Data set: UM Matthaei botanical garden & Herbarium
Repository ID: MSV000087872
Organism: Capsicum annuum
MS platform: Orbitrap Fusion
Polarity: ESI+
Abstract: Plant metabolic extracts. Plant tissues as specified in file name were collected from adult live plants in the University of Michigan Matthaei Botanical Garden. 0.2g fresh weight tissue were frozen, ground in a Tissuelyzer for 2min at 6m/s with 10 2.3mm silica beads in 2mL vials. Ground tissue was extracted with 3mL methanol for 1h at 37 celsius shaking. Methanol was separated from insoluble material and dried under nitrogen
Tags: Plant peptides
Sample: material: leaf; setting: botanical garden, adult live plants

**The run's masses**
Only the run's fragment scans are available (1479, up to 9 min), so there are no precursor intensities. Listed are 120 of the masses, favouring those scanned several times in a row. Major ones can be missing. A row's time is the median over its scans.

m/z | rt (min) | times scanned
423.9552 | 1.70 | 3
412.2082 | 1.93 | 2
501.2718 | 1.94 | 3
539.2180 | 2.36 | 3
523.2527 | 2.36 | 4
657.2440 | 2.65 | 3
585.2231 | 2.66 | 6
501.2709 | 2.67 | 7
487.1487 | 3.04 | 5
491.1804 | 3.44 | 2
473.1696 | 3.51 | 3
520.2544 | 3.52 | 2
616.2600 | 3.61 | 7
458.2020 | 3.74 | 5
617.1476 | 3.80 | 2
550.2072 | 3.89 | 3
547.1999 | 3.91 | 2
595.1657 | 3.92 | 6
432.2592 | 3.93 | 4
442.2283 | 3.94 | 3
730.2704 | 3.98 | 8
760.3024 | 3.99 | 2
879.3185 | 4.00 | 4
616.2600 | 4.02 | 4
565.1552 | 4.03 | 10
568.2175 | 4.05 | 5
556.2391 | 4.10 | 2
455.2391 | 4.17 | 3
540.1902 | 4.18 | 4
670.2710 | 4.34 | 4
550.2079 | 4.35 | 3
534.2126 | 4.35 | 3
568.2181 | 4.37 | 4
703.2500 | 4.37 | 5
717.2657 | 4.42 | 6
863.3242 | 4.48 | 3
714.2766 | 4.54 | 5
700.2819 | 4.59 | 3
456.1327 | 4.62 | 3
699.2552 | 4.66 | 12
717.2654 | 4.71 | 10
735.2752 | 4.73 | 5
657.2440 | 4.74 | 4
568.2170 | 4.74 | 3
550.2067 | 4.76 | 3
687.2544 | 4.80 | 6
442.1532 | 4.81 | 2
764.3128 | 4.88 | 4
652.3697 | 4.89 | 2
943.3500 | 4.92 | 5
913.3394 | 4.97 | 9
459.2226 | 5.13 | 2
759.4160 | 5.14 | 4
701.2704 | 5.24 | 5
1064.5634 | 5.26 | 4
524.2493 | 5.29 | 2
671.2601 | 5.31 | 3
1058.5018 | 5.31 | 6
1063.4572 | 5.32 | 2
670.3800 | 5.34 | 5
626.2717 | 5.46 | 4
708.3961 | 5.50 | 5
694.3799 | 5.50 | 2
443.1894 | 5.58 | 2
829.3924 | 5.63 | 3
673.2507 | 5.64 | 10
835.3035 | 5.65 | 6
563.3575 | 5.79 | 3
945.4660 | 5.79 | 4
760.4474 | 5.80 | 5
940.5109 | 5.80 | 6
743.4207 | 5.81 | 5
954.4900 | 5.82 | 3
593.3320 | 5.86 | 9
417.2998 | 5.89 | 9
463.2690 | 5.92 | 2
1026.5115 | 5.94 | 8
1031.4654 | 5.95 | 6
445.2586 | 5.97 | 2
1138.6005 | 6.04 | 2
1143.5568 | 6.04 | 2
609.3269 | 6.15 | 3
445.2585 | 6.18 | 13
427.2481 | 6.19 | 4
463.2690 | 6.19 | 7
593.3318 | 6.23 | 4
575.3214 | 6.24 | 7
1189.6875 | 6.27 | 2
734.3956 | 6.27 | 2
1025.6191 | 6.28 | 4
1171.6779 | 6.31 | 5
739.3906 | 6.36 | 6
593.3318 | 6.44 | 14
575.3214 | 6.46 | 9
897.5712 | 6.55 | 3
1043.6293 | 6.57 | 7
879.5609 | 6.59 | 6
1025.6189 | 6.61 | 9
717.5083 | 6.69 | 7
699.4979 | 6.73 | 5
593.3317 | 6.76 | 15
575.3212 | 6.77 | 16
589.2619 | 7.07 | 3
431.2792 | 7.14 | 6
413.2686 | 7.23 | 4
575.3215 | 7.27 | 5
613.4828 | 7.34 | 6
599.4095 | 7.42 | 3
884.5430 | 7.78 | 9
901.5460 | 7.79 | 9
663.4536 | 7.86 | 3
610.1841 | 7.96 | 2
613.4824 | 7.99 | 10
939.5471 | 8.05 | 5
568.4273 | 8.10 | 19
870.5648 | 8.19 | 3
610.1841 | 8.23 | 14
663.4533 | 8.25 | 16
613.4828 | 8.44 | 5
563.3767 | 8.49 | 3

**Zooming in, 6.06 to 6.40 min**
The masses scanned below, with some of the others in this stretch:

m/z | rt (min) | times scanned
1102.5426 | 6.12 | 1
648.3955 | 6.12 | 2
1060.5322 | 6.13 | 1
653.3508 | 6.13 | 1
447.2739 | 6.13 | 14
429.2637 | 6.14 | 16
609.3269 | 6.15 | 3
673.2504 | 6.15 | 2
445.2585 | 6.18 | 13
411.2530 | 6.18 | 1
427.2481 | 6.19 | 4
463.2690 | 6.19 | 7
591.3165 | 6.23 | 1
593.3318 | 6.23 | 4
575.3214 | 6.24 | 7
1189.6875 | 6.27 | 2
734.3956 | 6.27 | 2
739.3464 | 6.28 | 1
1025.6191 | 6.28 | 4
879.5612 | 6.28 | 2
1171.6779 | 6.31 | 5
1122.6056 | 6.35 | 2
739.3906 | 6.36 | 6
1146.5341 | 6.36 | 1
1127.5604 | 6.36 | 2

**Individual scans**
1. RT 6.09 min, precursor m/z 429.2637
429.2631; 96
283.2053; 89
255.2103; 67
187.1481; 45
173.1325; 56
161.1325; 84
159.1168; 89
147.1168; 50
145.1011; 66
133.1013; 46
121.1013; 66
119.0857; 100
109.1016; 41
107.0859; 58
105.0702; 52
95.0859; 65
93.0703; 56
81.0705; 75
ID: The ion is C26H37O5+.
Fragment ions:
  429.2631 = C26H37O5+ (precursor)
  283.2053 = C20H27O+
  255.2103 = C19H27+
  187.1481 = C14H19+
  173.1325 = C13H17+
  161.1325 = C12H17+
  159.1168 = C12H15+
  147.1168 = C11H15+
  145.1011 = C11H13+
  133.1013 = C10H13+
  121.1013 = C9H13+
  119.0857 = C9H11+
  109.1016 = C8H13+
  107.0859 = C8H11+
  105.0702 = C8H9+
  95.0859 = C7H11+
  93.0703 = C7H9+
  81.0705 = C6H9+

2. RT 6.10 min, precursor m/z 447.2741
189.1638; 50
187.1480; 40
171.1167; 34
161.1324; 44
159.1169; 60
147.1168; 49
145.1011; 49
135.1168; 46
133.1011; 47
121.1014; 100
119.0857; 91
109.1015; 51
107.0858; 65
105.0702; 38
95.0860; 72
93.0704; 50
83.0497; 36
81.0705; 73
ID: The ion is C26H39O6+. Likely class: Prenol lipids.
Fragment ions:
  189.1638 = C14H21+
  187.1480 = C14H19+
  171.1167 = C13H15+
  161.1324 = C12H17+
  159.1169 = C12H15+
  147.1168 = C11H15+
  145.1011 = C11H13+
  135.1168 = C10H15+
  133.1011 = C10H13+
  121.1014 = C9H13+
  119.0857 = C9H11+
  109.1015 = C8H13+
  107.0858 = C8H11+
  105.0702 = C8H9+
  95.0860 = C7H11+
  93.0704 = C7H9+
  83.0497 = C5H7O+
  81.0705 = C6H9+

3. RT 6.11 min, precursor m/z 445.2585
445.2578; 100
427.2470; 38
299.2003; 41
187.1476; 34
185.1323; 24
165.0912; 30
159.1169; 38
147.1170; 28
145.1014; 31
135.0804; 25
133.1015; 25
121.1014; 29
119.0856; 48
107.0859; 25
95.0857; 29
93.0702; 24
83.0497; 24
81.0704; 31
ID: The ion is C26H37O6+.
Fragment ions:
  445.2578 = C26H37O6+ (precursor)
  427.2470 = C26H35O5+ loss of H2O
  299.2003 = C20H27O2+
  187.1476 = C14H19+
  185.1323 = C14H17+
  165.0912 = C10H13O2+
  159.1169 = C12H15+
  147.1170 = C11H15+
  145.1014 = C11H13+
  135.0804 = C9H11O+
  133.1015 = C10H13+
  121.1014 = C9H13+
  119.0856 = C9H11+
  107.0859 = C8H11+
  95.0857 = C7H11+
  93.0702 = C7H9+
  83.0497 = C5H7O+
  81.0704 = C6H9+

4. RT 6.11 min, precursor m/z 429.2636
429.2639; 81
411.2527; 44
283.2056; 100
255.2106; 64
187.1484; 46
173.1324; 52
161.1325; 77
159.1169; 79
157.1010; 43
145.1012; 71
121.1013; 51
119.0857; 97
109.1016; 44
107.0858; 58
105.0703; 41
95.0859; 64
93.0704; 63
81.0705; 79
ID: The ion is C26H37O5+.
Fragment ions:
  429.2639 = C26H37O5+ (precursor)
  411.2527 = C26H35O4+ loss of H2O
  283.2056 = C20H27O+
  255.2106 = C19H27+
  187.1484 = C14H19+
  173.1324 = C13H17+
  161.1325 = C12H17+
  159.1169 = C12H15+
  157.1010 = C12H13+
  145.1012 = C11H13+
  121.1013 = C9H13+
  119.0857 = C9H11+
  109.1016 = C8H13+
  107.0858 = C8H11+
  105.0703 = C8H9+
  95.0859 = C7H11+
  93.0704 = C7H9+
  81.0705 = C6H9+

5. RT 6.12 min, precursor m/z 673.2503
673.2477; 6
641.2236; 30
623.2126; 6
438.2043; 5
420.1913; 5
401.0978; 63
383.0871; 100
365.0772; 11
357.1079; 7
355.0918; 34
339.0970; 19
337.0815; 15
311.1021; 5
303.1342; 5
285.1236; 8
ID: Likely formula C35H36N4O10 ([M+H]+, ion C35H37N4O10+). Likely class: Tetrapyrroles and derivatives.
Fragment ions:
  673.2477 = C35H37N4O10+ (precursor)
  641.2236 = C34H33N4O9+ loss of CH4O
  623.2126 = C34H31N4O8+
  420.1913 = C24H26N3O4+
  401.0978 = C19H17N2O8+
  383.0871 = C19H15N2O7+
  365.0772 = C19H13N2O6+
  357.1079 = C18H17N2O6+
  355.0918 = C18H15N2O6+
  339.0970 = C18H15N2O5+
  337.0815 = C18H13N2O5+
  311.1021 = C17H15N2O4+
  303.1342 = C16H19N2O4+
  285.1236 = C16H17N2O3+

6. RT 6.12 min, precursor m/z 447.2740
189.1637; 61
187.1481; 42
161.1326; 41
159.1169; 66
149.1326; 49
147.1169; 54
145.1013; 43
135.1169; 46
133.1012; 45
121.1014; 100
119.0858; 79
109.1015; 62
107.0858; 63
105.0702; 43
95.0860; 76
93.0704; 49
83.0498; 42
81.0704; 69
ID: The ion is C26H39O6+. Likely class: Prenol lipids.
Fragment ions:
  189.1637 = C14H21+
  187.1481 = C14H19+
  161.1326 = C12H17+
  159.1169 = C12H15+
  149.1326 = C11H17+
  147.1169 = C11H15+
  145.1013 = C11H13+
  135.1169 = C10H15+
  133.1012 = C10H13+
  121.1014 = C9H13+
  119.0858 = C9H11+
  109.1015 = C8H13+
  107.0858 = C8H11+
  105.0702 = C8H9+
  95.0860 = C7H11+
  93.0704 = C7H9+
  83.0498 = C5H7O+
  81.0704 = C6H9+

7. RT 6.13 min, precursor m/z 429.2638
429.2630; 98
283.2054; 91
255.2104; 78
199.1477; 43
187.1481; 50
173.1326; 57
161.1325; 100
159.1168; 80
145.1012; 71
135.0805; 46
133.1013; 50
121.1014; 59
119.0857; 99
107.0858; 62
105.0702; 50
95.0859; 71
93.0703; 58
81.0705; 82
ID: The ion is C26H37O5+.
Fragment ions:
  429.2630 = C26H37O5+ (precursor)
  283.2054 = C20H27O+
  255.2104 = C19H27+
  199.1477 = C15H19+
  187.1481 = C14H19+
  173.1326 = C13H17+
  161.1325 = C12H17+
  159.1168 = C12H15+
  145.1012 = C11H13+
  135.0805 = C9H11O+
  133.1013 = C10H13+
  121.1014 = C9H13+
  119.0857 = C9H11+
  107.0858 = C8H11+
  105.0702 = C8H9+
  95.0859 = C7H11+
  93.0703 = C7H9+
  81.0705 = C6H9+

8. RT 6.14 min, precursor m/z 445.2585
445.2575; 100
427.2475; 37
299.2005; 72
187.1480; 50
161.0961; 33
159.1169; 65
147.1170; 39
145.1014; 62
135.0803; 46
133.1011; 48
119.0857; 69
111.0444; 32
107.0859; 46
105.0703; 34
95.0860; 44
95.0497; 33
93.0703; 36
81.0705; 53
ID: The ion is C26H37O6+.
Fragment ions:
  445.2575 = C26H37O6+ (precursor)
  427.2475 = C26H35O5+ loss of H2O
  299.2005 = C20H27O2+
  187.1480 = C14H19+
  161.0961 = C11H13O+
  159.1169 = C12H15+
  147.1170 = C11H15+
  145.1014 = C11H13+
  135.0803 = C9H11O+
  133.1011 = C10H13+
  119.0857 = C9H11+
  111.0444 = C6H7O2+
  107.0859 = C8H11+
  105.0703 = C8H9+
  95.0860 = C7H11+
  95.0497 = C6H7O+
  93.0703 = C7H9+
  81.0705 = C6H9+

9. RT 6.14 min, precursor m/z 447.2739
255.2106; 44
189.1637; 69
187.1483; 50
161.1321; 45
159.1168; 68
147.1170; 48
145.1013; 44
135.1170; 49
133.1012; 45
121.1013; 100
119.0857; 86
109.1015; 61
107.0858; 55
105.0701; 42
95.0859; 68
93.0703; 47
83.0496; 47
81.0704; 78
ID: The ion is C26H39O6+.
Fragment ions:
  255.2106 = C19H27+
  189.1637 = C14H21+
  187.1483 = C14H19+
  161.1321 = C12H17+
  159.1168 = C12H15+
  147.1170 = C11H15+
  145.1013 = C11H13+
  135.1170 = C10H15+
  133.1012 = C10H13+
  121.1013 = C9H13+
  119.0857 = C9H11+
  109.1015 = C8H13+
  107.0858 = C8H11+
  105.0701 = C8H9+
  95.0859 = C7H11+
  93.0703 = C7H9+
  83.0496 = C5H7O+
  81.0704 = C6H9+

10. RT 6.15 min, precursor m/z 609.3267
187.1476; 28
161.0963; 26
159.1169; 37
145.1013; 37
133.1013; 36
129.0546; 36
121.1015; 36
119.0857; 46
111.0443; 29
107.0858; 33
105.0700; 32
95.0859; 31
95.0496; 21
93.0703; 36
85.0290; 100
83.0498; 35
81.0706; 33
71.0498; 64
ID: The ion is C32H49O11+.
Fragment ions:
  187.1476 = C14H19+
  161.0963 = C11H13O+
  159.1169 = C12H15+
  145.1013 = C11H13+
  133.1013 = C10H13+
  129.0546 = C6H9O3+
  121.1015 = C9H13+
  119.0857 = C9H11+
  111.0443 = C6H7O2+
  107.0858 = C8H11+
  105.0700 = C8H9+
  95.0859 = C7H11+
  95.0496 = C6H7O+
  93.0703 = C7H9+
  85.0290 = C4H5O2+
  83.0498 = C5H7O+
  81.0706 = C6H9+
  71.0498 = C4H7O+

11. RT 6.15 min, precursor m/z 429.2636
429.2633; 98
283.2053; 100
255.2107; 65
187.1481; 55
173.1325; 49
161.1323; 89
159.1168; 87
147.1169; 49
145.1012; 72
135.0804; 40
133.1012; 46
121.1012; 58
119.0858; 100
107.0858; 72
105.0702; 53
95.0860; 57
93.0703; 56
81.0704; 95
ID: The ion is C26H37O5+.
Fragment ions:
  429.2633 = C26H37O5+ (precursor)
  283.2053 = C20H27O+
  255.2107 = C19H27+
  187.1481 = C14H19+
  173.1325 = C13H17+
  161.1323 = C12H17+
  159.1168 = C12H15+
  147.1169 = C11H15+
  145.1012 = C11H13+
  135.0804 = C9H11O+
  133.1012 = C10H13+
  121.1012 = C9H13+
  119.0858 = C9H11+
  107.0858 = C8H11+
  105.0702 = C8H9+
  95.0860 = C7H11+
  93.0703 = C7H9+
  81.0704 = C6H9+

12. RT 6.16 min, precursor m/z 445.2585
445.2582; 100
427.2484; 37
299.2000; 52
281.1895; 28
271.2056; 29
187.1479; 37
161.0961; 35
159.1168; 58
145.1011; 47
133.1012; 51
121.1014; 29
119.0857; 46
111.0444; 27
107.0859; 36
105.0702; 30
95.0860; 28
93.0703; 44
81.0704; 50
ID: The ion is C26H37O6+.
Fragment ions:
  445.2582 = C26H37O6+ (precursor)
  427.2484 = C26H35O5+ loss of H2O
  299.2000 = C20H27O2+
  281.1895 = C20H25O+
  271.2056 = C19H27O+
  187.1479 = C14H19+
  161.0961 = C11H13O+
  159.1168 = C12H15+
  145.1011 = C11H13+
  133.1012 = C10H13+
  121.1014 = C9H13+
  119.0857 = C9H11+
  111.0444 = C6H7O2+
  107.0859 = C8H11+
  105.0702 = C8H9+
  95.0860 = C7H11+
  93.0703 = C7H9+
  81.0704 = C6H9+

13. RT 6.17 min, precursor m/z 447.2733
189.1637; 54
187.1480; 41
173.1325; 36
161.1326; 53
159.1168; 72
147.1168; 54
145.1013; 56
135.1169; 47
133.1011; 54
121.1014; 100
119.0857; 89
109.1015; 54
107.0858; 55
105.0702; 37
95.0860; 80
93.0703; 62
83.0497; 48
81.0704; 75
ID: The ion is C26H39O6+.
Fragment ions:
  189.1637 = C14H21+
  187.1480 = C14H19+
  173.1325 = C13H17+
  161.1326 = C12H17+
  159.1168 = C12H15+
  147.1168 = C11H15+
  145.1013 = C11H13+
  135.1169 = C10H15+
  133.1011 = C10H13+
  121.1014 = C9H13+
  119.0857 = C9H11+
  109.1015 = C8H13+
  107.0858 = C8H11+
  105.0702 = C8H9+
  95.0860 = C7H11+
  93.0703 = C7H9+
  83.0497 = C5H7O+
  81.0704 = C6H9+

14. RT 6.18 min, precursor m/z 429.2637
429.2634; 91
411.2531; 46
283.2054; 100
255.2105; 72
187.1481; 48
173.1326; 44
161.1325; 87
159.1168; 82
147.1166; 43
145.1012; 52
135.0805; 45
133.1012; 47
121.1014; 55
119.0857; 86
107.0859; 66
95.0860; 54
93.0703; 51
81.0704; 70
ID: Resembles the [M+H]+ spectrum of Bufalin (CC12CCC(O)CC1CCC1C2CCC2(C)C(c3ccc(=O)oc3)CCC12O, m/z 387.2530); the precursor differs by +C2H2O. That gives C26H36O5 ([M+H]+). Treat the relationship as a lead only.
Fragment ions:
  429.2634 = C26H37O5+ (precursor)
  411.2531 = C26H35O4+ loss of H2O
  255.2105 = C19H27+
  187.1481 = C14H19+
  173.1326 = C13H17+
  161.1325 = C12H17+
  159.1168 = C12H15+
  147.1166 = C11H15+
  145.1012 = C11H13+
  135.0805 = C9H11O+
  133.1012 = C10H13+
  121.1014 = C9H13+
  119.0857 = C9H11+
  107.0859 = C8H11+
  95.0860 = C7H11+
  93.0703 = C7H9+
  81.0704 = C6H9+

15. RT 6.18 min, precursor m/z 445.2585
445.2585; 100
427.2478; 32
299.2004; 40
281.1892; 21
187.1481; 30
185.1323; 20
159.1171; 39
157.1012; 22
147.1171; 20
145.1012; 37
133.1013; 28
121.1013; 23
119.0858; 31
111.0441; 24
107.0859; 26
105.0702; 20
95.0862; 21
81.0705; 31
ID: The ion is C26H37O6+.
Fragment ions:
  445.2585 = C26H37O6+ (precursor)
  427.2478 = C26H35O5+ loss of H2O
  299.2004 = C20H27O2+
  281.1892 = C20H25O+
  187.1481 = C14H19+
  185.1323 = C14H17+
  159.1171 = C12H15+
  157.1012 = C12H13+
  147.1171 = C11H15+
  145.1012 = C11H13+
  133.1013 = C10H13+
  121.1013 = C9H13+
  119.0858 = C9H11+
  111.0441 = C6H7O2+
  107.0859 = C8H11+
  105.0702 = C8H9+
  95.0862 = C7H11+
  81.0705 = C6H9+

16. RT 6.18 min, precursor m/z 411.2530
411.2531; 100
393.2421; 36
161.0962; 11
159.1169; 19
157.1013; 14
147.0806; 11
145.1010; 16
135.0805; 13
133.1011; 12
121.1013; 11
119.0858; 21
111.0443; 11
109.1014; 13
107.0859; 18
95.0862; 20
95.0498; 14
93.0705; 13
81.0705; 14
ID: The ion is C26H35O4+.
Fragment ions:
  411.2531 = C26H35O4+ (precursor)
  393.2421 = C26H33O3+ loss of H2O
  161.0962 = C11H13O+
  159.1169 = C12H15+
  157.1013 = C12H13+
  147.0806 = C10H11O+
  145.1010 = C11H13+
  135.0805 = C9H11O+
  133.1011 = C10H13+
  121.1013 = C9H13+
  119.0858 = C9H11+
  111.0443 = C6H7O2+
  109.1014 = C8H13+
  107.0859 = C8H11+
  95.0862 = C7H11+
  95.0498 = C6H7O+
  93.0705 = C7H9+
  81.0705 = C6H9+

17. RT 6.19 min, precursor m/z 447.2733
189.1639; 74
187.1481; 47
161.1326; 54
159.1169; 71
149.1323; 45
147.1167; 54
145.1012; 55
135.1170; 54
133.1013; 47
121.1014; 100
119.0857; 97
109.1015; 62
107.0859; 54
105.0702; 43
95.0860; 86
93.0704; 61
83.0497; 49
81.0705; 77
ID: The ion is C26H39O6+.
Fragment ions:
  189.1639 = C14H21+
  187.1481 = C14H19+
  161.1326 = C12H17+
  159.1169 = C12H15+
  149.1323 = C11H17+
  147.1167 = C11H15+
  145.1012 = C11H13+
  135.1170 = C10H15+
  133.1013 = C10H13+
  121.1014 = C9H13+
  119.0857 = C9H11+
  109.1015 = C8H13+
  107.0859 = C8H11+
  105.0702 = C8H9+
  95.0860 = C7H11+
  93.0704 = C7H9+
  83.0497 = C5H7O+
  81.0705 = C6H9+

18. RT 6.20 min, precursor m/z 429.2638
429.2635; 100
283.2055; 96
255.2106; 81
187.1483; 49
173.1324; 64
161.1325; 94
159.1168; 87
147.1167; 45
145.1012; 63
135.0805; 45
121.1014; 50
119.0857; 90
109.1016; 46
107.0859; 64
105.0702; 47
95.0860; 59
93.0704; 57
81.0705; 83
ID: The ion is C26H37O5+.
Fragment ions:
  429.2635 = C26H37O5+ (precursor)
  283.2055 = C20H27O+
  255.2106 = C19H27+
  187.1483 = C14H19+
  173.1324 = C13H17+
  161.1325 = C12H17+
  159.1168 = C12H15+
  147.1167 = C11H15+
  145.1012 = C11H13+
  135.0805 = C9H11O+
  121.1014 = C9H13+
  119.0857 = C9H11+
  109.1016 = C8H13+
  107.0859 = C8H11+
  105.0702 = C8H9+
  95.0860 = C7H11+
  93.0704 = C7H9+
  81.0705 = C6H9+

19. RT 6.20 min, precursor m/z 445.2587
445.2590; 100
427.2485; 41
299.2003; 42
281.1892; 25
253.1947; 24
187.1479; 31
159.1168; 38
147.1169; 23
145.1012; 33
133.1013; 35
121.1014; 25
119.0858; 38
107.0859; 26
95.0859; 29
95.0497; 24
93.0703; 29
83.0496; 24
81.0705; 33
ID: The ion is C26H37O6+.
Fragment ions:
  445.2590 = C26H37O6+ (precursor)
  427.2485 = C26H35O5+ loss of H2O
  299.2003 = C20H27O2+
  281.1892 = C20H25O+
  253.1947 = C19H25+
  187.1479 = C14H19+
  159.1168 = C12H15+
  147.1169 = C11H15+
  145.1012 = C11H13+
  133.1013 = C10H13+
  121.1014 = C9H13+
  119.0858 = C9H11+
  107.0859 = C8H11+
  95.0859 = C7H11+
  95.0497 = C6H7O+
  93.0703 = C7H9+
  83.0496 = C5H7O+
  81.0705 = C6H9+

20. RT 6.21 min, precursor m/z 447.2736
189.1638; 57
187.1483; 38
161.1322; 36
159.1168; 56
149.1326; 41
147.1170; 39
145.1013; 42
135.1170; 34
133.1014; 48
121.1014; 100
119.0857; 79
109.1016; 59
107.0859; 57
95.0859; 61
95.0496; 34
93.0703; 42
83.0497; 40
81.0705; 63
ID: The ion is C26H39O6+.
Fragment ions:
  189.1638 = C14H21+
  187.1483 = C14H19+
  161.1322 = C12H17+
  159.1168 = C12H15+
  149.1326 = C11H17+
  147.1170 = C11H15+
  145.1013 = C11H13+
  135.1170 = C10H15+
  133.1014 = C10H13+
  121.1014 = C9H13+
  119.0857 = C9H11+
  109.1016 = C8H13+
  107.0859 = C8H11+
  95.0859 = C7H11+
  95.0496 = C6H7O+
  93.0703 = C7H9+
  83.0497 = C5H7O+
  81.0705 = C6H9+

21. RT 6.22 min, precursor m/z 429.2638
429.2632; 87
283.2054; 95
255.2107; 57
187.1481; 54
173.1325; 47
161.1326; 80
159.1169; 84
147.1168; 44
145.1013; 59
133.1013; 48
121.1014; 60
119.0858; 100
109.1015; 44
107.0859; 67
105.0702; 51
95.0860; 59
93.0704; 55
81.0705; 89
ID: The ion is C26H37O5+.
Fragment ions:
  429.2632 = C26H37O5+ (precursor)
  283.2054 = C20H27O+
  255.2107 = C19H27+
  187.1481 = C14H19+
  173.1325 = C13H17+
  161.1326 = C12H17+
  159.1169 = C12H15+
  147.1168 = C11H15+
  145.1013 = C11H13+
  133.1013 = C10H13+
  121.1014 = C9H13+
  119.0858 = C9H11+
  109.1015 = C8H13+
  107.0859 = C8H11+
  105.0702 = C8H9+
  95.0860 = C7H11+
  93.0704 = C7H9+
  81.0705 = C6H9+

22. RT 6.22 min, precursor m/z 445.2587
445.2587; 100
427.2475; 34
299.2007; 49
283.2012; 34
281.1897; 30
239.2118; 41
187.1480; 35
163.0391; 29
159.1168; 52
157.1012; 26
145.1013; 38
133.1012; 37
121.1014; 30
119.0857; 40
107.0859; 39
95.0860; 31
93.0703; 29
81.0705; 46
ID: The ion is C26H37O6+.
Fragment ions:
  445.2587 = C26H37O6+ (precursor)
  427.2475 = C26H35O5+ loss of H2O
  299.2007 = C20H27O2+
  281.1897 = C20H25O+
  187.1480 = C14H19+
  163.0391 = C9H7O3+
  159.1168 = C12H15+
  157.1012 = C12H13+
  145.1013 = C11H13+
  133.1012 = C10H13+
  121.1014 = C9H13+
  119.0857 = C9H11+
  107.0859 = C8H11+
  95.0860 = C7H11+
  93.0703 = C7H9+
  81.0705 = C6H9+

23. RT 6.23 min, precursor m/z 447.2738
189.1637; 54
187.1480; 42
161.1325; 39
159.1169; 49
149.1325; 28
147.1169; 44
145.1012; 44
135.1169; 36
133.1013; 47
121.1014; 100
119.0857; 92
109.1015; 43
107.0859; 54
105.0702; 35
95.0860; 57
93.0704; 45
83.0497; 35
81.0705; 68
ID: The ion is C26H39O6+. Likely class: Prenol lipids.
Fragment ions:
  189.1637 = C14H21+
  187.1480 = C14H19+
  161.1325 = C12H17+
  159.1169 = C12H15+
  149.1325 = C11H17+
  147.1169 = C11H15+
  145.1012 = C11H13+
  135.1169 = C10H15+
  133.1013 = C10H13+
  121.1014 = C9H13+
  119.0857 = C9H11+
  109.1015 = C8H13+
  107.0859 = C8H11+
  105.0702 = C8H9+
  95.0860 = C7H11+
  93.0704 = C7H9+
  83.0497 = C5H7O+
  81.0705 = C6H9+

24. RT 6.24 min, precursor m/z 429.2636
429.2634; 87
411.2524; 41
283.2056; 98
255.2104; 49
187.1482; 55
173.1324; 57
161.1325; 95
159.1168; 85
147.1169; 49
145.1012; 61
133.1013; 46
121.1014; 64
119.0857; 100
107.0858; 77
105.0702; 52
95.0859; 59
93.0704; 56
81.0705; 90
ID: The ion is C26H37O5+.
Fragment ions:
  429.2634 = C26H37O5+ (precursor)
  411.2524 = C26H35O4+ loss of H2O
  283.2056 = C20H27O+
  255.2104 = C19H27+
  187.1482 = C14H19+
  173.1324 = C13H17+
  161.1325 = C12H17+
  159.1168 = C12H15+
  147.1169 = C11H15+
  145.1012 = C11H13+
  133.1013 = C10H13+
  121.1014 = C9H13+
  119.0857 = C9H11+
  107.0858 = C8H11+
  105.0702 = C8H9+
  95.0859 = C7H11+
  93.0704 = C7H9+
  81.0705 = C6H9+

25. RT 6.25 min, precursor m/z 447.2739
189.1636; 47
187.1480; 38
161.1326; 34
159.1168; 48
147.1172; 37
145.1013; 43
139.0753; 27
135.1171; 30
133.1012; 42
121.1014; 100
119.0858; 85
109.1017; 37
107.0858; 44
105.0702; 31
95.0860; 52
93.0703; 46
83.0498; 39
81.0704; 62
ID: The ion is C26H39O6+. Likely class: Prenol lipids.
Fragment ions:
  189.1636 = C14H21+
  187.1480 = C14H19+
  161.1326 = C12H17+
  159.1168 = C12H15+
  147.1172 = C11H15+
  145.1013 = C11H13+
  139.0753 = C8H11O2+
  135.1171 = C10H15+
  133.1012 = C10H13+
  121.1014 = C9H13+
  119.0858 = C9H11+
  109.1017 = C8H13+
  107.0858 = C8H11+
  105.0702 = C8H9+
  95.0860 = C7H11+
  93.0703 = C7H9+
  83.0498 = C5H7O+
  81.0704 = C6H9+

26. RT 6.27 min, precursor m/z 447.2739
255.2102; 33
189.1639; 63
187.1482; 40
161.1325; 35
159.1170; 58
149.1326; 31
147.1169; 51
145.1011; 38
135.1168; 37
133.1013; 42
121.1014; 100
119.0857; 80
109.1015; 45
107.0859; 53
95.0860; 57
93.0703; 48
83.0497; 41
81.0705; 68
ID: The ion is C26H39O6+.
Fragment ions:
  255.2102 = C19H27+
  189.1639 = C14H21+
  187.1482 = C14H19+
  161.1325 = C12H17+
  159.1170 = C12H15+
  149.1326 = C11H17+
  147.1169 = C11H15+
  145.1011 = C11H13+
  135.1168 = C10H15+
  133.1013 = C10H13+
  121.1014 = C9H13+
  119.0857 = C9H11+
  109.1015 = C8H13+
  107.0859 = C8H11+
  95.0860 = C7H11+
  93.0703 = C7H9+
  83.0497 = C5H7O+
  81.0705 = C6H9+

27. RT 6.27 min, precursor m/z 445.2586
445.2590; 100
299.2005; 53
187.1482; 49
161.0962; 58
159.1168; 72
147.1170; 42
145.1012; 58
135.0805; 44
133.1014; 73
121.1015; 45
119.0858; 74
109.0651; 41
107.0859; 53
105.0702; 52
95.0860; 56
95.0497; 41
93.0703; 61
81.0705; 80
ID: The ion is C26H37O6+.
Fragment ions:
  445.2590 = C26H37O6+ (precursor)
  299.2005 = C20H27O2+
  187.1482 = C14H19+
  161.0962 = C11H13O+
  159.1168 = C12H15+
  147.1170 = C11H15+
  145.1012 = C11H13+
  135.0805 = C9H11O+
  133.1014 = C10H13+
  121.1015 = C9H13+
  119.0858 = C9H11+
  109.0651 = C7H9O+
  107.0859 = C8H11+
  105.0702 = C8H9+
  95.0860 = C7H11+
  95.0497 = C6H7O+
  93.0703 = C7H9+
  81.0705 = C6H9+

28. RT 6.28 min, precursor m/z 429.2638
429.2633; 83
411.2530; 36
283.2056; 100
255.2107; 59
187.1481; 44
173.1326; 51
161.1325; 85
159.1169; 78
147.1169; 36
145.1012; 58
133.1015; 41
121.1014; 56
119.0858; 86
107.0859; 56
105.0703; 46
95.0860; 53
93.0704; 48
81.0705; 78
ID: The ion is C26H37O5+.
Fragment ions:
  429.2633 = C26H37O5+ (precursor)
  411.2530 = C26H35O4+ loss of H2O
  283.2056 = C20H27O+
  255.2107 = C19H27+
  187.1481 = C14H19+
  173.1326 = C13H17+
  161.1325 = C12H17+
  159.1169 = C12H15+
  147.1169 = C11H15+
  145.1012 = C11H13+
  133.1015 = C10H13+
  121.1014 = C9H13+
  119.0858 = C9H11+
  107.0859 = C8H11+
  105.0703 = C8H9+
  95.0860 = C7H11+
  93.0704 = C7H9+
  81.0705 = C6H9+

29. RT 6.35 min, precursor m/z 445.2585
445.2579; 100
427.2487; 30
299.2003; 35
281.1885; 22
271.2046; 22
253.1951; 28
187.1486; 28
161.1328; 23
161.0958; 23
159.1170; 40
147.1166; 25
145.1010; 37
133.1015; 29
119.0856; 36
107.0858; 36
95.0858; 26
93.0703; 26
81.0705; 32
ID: The ion is C26H37O6+.
Fragment ions:
  445.2579 = C26H37O6+ (precursor)
  427.2487 = C26H35O5+ loss of H2O
  299.2003 = C20H27O2+
  253.1951 = C19H25+
  187.1486 = C14H19+
  161.1328 = C12H17+
  161.0958 = C11H13O+
  159.1170 = C12H15+
  147.1166 = C11H15+
  145.1010 = C11H13+
  133.1015 = C10H13+
  119.0856 = C9H11+
  107.0858 = C8H11+
  95.0858 = C7H11+
  93.0703 = C7H9+
  81.0705 = C6H9+

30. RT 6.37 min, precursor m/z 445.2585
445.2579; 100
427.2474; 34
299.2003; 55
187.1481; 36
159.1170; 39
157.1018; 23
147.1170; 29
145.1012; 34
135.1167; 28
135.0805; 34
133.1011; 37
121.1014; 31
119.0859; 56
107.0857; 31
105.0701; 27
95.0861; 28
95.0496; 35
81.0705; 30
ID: The ion is C26H37O6+.
Fragment ions:
  445.2579 = C26H37O6+ (precursor)
  427.2474 = C26H35O5+ loss of H2O
  299.2003 = C20H27O2+
  187.1481 = C14H19+
  159.1170 = C12H15+
  157.1018 = C12H13+
  147.1170 = C11H15+
  145.1012 = C11H13+
  135.1167 = C10H15+
  135.0805 = C9H11O+
  133.1011 = C10H13+
  121.1014 = C9H13+
  119.0859 = C9H11+
  107.0857 = C8H11+
  105.0701 = C8H9+
  95.0861 = C7H11+
  95.0496 = C6H7O+
  81.0705 = C6H9+

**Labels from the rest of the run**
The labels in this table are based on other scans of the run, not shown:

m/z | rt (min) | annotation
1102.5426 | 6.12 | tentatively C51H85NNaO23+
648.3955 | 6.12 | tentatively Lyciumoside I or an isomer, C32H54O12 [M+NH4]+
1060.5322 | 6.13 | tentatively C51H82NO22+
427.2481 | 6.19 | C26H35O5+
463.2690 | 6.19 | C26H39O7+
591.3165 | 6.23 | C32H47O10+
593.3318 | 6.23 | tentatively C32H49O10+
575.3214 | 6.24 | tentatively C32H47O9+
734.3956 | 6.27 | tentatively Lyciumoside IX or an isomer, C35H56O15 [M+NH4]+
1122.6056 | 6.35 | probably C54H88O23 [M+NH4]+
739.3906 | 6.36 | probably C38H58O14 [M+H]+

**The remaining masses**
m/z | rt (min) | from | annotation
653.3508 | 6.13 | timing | probably [M+Na]+ of the molecule that gives 648.3955 (tentatively Lyciumoside I or an isomer)
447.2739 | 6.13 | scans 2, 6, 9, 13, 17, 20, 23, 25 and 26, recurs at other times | C26H39O6+ (perhaps background, or a peak's tail)
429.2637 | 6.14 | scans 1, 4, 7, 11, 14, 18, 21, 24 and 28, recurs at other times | probably C26H36O5 [M+H]+ (perhaps background, or a peak's tail)
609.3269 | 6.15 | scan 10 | C32H49O11+
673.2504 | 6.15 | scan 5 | probably C35H36N4O10 [M+H]+
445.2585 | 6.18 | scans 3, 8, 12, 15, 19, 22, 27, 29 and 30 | C26H37O6+
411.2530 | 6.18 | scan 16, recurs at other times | C26H35O4+ (perhaps background, or a peak's tail)
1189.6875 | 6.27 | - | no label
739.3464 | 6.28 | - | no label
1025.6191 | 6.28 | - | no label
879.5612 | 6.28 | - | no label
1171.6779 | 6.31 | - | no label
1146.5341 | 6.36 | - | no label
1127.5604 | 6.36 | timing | probably [M+Na]+ of the molecule that gives 1122.6056 (C54H88O23)

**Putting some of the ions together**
- At 6.12 min, 2 masses probably come from one molecule, tentatively Lyciumoside I or an isomer (C32H54O12): 648.3955 [M+NH4]+ and 653.3508 [M+Na]+.
- At 6.35 min, 2 masses probably come from one molecule, C54H88O23: 1122.6056 [M+NH4]+ and 1127.5604 [M+Na]+.